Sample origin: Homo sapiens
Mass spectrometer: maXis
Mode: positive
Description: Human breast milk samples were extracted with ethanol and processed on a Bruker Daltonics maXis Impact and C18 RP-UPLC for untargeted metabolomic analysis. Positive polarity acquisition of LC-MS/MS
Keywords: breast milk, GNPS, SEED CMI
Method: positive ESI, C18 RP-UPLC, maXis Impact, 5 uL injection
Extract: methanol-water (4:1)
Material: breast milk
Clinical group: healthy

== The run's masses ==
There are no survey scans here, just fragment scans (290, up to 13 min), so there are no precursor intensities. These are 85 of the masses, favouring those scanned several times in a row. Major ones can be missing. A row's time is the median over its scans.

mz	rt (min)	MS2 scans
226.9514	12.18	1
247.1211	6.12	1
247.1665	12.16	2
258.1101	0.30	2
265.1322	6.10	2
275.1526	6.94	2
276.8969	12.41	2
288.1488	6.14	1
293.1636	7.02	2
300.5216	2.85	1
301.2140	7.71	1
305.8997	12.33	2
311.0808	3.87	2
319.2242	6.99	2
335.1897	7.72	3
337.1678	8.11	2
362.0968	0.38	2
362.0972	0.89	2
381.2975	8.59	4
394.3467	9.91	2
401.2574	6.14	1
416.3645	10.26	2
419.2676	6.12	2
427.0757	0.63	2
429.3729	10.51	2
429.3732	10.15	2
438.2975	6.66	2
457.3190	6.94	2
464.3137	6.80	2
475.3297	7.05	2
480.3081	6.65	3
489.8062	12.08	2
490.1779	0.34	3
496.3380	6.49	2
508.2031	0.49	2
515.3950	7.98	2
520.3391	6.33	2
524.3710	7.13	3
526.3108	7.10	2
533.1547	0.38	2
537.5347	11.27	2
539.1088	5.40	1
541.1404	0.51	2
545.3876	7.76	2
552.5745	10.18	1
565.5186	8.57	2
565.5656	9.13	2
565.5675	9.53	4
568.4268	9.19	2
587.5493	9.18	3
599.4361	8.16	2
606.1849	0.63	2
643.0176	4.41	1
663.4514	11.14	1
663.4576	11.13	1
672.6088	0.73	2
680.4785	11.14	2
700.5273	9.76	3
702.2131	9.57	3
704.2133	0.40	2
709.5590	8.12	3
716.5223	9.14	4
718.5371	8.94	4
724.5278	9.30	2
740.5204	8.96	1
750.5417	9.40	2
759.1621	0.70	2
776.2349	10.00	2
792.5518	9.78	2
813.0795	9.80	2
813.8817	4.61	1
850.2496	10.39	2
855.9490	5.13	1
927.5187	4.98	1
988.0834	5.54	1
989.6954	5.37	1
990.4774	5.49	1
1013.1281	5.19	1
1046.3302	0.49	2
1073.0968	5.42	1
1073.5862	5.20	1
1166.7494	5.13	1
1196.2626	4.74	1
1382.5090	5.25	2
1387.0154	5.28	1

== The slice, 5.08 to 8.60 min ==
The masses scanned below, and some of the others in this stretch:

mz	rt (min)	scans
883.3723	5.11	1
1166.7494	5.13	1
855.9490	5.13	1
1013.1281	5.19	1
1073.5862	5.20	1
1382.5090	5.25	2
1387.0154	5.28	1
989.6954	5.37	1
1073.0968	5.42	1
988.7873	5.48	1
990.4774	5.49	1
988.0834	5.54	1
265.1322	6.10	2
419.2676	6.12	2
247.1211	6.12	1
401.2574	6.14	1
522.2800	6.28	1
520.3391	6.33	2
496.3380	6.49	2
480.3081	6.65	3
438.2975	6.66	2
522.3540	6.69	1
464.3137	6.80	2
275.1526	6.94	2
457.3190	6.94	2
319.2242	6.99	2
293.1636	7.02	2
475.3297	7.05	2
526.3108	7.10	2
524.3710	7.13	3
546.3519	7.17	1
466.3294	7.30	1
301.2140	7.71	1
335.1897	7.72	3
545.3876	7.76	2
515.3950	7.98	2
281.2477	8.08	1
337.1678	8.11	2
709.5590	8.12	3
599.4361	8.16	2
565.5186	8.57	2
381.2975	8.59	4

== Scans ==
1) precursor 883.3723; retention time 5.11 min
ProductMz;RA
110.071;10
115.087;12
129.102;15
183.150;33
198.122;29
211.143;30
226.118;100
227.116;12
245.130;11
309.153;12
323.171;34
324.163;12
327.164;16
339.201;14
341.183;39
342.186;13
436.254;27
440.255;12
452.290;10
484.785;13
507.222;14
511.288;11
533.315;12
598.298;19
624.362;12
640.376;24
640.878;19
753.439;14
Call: By mass alone: 129.102 C6H13N2O+, 115.087 C5H11N2O+, 110.071 C5H8N3+.

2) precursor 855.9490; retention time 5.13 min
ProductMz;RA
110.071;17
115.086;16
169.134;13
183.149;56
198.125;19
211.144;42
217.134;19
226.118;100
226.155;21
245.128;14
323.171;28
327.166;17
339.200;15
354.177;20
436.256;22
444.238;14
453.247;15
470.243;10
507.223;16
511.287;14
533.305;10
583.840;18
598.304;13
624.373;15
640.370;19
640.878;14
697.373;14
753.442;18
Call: By mass alone: 169.134 C9H17N2O+, 110.071 C5H8N3+. Commonly read as 110.071 (histidine immonium), though other structures fit.

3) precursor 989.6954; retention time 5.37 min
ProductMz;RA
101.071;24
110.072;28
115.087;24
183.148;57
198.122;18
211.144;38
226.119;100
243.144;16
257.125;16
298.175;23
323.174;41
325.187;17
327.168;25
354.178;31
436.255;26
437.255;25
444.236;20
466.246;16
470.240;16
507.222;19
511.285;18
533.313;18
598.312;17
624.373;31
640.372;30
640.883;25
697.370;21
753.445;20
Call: By mass alone: 101.071 C4H9N2O+.

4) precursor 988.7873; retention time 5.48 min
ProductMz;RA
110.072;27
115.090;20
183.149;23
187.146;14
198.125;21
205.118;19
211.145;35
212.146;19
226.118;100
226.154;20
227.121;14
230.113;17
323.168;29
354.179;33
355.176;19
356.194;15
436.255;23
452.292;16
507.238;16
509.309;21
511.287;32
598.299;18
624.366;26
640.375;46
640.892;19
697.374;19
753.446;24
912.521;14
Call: By mass alone: 110.072 C5H8N3+. Commonly read as 110.072 (histidine immonium), though other structures fit.

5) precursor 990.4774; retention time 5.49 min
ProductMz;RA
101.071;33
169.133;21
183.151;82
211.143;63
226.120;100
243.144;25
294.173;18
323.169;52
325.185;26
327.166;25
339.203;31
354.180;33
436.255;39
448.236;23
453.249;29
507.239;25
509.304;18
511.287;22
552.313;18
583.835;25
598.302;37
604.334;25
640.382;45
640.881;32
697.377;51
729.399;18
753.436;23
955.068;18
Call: By mass alone: 101.071 C4H9N2O+.

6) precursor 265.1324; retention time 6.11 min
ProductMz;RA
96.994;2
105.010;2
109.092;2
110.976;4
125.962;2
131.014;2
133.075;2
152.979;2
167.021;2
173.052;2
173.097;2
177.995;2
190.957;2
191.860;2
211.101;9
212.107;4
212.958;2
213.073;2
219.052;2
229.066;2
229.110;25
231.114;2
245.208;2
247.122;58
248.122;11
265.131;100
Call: Mass differences fit H2O to 247.122, 3 H2O to 211.101.

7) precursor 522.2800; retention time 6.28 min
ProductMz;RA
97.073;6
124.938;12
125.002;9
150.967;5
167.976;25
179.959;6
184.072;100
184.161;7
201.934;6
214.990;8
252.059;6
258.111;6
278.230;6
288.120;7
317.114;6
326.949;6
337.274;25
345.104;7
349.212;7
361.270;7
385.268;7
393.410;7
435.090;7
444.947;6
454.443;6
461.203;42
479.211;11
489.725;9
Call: Tentative composition C22H46NNaO9P+. This ion alone may not settle the call.
Peak formulas, by exact mass:
  349.212 = C15H35NaO5P+
  337.274 = C21H37O3+
  317.114 = C12H23NaO6P+

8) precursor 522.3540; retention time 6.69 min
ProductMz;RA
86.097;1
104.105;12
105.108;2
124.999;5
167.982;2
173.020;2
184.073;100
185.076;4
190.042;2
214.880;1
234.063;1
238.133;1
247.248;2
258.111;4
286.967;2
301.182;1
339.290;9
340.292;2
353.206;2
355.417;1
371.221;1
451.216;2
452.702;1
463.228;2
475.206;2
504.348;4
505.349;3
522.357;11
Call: Composition C26H53NO7P+; not identified further. Class: Glycerophospholipids. This scan alone may not settle the call.
Peak formulas, by exact mass:
  522.357 = precursor
  339.290 = C21H39O3+
  184.073 = C5H15NO4P+

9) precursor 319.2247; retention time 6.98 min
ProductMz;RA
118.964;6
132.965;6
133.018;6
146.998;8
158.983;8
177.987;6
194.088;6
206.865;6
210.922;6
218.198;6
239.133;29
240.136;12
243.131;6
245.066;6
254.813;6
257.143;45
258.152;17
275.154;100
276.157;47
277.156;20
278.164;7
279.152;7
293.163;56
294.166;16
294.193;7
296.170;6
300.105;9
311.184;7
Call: Tentative composition C18H32NaO3+. This ion alone may not settle the call. Much of the strong signal is not assigned to this ion.

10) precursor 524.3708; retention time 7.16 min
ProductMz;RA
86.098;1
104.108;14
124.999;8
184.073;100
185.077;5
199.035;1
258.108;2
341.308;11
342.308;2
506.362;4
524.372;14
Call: LPC 18:0, C26H54NO7P, [M+H]+; lysophosphatidylcholine by its class-specific fragments.
Peak formulas, by exact mass:
  524.372 = precursor
  341.308 = C24H39N+•
  184.073 = C5H15NO4P+

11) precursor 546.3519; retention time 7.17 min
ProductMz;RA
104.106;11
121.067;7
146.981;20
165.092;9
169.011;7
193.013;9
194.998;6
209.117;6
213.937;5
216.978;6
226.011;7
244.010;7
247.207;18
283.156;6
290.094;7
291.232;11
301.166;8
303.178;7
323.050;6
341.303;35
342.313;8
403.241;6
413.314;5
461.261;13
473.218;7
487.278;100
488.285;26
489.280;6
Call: Appears at about the same time as scan 10, and the two masses fit one molecule, C26H54NO7P, as [M+H]+ there and [M+Na]+ here. That would make the ion C26H54NNaO7P+.

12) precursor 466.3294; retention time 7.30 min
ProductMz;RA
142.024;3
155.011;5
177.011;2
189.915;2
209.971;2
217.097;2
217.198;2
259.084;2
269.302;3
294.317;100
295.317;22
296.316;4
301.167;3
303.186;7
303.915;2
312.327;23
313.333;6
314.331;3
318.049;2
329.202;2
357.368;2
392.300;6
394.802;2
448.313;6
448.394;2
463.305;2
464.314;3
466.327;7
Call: Composition C23H49NO6P+; not identified further. This scan alone may not settle the call.

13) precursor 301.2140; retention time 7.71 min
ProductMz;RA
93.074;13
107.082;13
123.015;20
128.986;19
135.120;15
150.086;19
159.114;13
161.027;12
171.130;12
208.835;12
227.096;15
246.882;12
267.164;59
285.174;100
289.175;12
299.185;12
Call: Tentative composition C18H30NaO2+. This scan alone may not settle the call. Much of the strong signal is not assigned to this ion.

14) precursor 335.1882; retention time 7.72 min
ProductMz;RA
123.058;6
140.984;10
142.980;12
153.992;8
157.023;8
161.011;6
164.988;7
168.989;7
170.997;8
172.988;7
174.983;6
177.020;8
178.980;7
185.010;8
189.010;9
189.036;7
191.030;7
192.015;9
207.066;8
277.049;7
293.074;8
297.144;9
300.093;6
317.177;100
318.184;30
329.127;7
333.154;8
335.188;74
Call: Mass differences fit H2O to 317.177.

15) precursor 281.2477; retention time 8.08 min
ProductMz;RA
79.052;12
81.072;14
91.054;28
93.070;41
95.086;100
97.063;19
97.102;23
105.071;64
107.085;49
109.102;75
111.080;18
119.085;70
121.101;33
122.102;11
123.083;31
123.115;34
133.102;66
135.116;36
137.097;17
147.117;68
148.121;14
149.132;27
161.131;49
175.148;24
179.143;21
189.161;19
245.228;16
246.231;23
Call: Composition C18H33O2+; not identified further. This scan alone may not settle the call.
Peak formulas, by exact mass:
  179.143 = C12H19O+
  149.132 = C11H17+
  147.117 = C11H15+
  137.097 = C9H13O+
  135.116 = C10H15+
  133.102 = C10H13+
  121.101 = C9H13+
  119.085 = C9H11+
  111.080 = C7H11O+
  109.102 = C8H13+
  107.085 = C8H11+
  95.086 = C7H11+
  93.070 = C7H9+
  91.054 = C7H7+

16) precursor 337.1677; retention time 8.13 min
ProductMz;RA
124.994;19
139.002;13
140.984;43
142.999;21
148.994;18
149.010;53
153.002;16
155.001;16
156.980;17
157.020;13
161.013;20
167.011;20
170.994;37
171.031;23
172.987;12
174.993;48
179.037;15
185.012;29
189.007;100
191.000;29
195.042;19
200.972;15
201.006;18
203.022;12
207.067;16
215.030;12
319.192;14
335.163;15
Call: Likely metal adduct ion. This scan alone may not settle the call.

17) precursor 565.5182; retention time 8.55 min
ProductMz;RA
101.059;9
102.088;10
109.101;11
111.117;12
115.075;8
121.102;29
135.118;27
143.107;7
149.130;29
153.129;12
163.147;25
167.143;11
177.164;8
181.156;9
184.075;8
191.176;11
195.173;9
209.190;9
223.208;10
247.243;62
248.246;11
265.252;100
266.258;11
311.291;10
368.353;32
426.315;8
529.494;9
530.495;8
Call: Composition C36H69O4+; not identified further. This scan alone may not settle the call.

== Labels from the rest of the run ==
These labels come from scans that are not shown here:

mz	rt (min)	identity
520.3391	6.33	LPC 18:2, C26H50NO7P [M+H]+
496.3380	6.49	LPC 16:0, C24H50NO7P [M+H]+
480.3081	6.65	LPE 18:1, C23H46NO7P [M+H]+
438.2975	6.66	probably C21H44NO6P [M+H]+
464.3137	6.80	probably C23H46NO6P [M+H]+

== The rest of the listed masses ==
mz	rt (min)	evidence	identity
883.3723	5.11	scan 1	not assigned
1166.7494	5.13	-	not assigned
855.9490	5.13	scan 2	not assigned
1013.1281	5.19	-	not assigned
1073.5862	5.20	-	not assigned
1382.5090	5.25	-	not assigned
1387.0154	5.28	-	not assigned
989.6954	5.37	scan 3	not assigned
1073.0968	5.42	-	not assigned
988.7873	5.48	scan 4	not assigned
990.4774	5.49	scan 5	not assigned
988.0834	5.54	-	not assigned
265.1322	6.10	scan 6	not assigned
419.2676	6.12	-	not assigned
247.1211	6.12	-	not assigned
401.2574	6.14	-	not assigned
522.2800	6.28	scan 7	tentatively C22H46NNaO9P+
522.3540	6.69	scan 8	probably C26H53NO7P+
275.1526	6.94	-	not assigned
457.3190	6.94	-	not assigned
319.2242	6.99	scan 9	tentatively C18H32NaO3+ (the spectrum may be mixed)
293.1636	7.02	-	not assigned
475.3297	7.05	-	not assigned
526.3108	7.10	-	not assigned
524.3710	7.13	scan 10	LPC 18:0, C26H54NO7P [M+H]+
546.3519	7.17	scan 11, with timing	probably [M+Na]+ of the molecule that gives 524.3710 (LPC 18:0)
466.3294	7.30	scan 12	probably C23H49NO6P+
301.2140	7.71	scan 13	tentatively C18H30NaO2+ (the spectrum may be mixed)
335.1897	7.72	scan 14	not assigned
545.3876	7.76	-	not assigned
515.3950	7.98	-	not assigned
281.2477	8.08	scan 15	probably C18H33O2+
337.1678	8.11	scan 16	probably a metal adduct ion
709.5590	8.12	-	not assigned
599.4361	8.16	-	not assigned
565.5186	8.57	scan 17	probably C36H69O4+
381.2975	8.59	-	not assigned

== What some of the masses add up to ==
- At 7.13 min, 2 masses probably come from one molecule, LPC 18:0 (C26H54NO7P): 524.3710 [M+H]+ and 546.3519 [M+Na]+.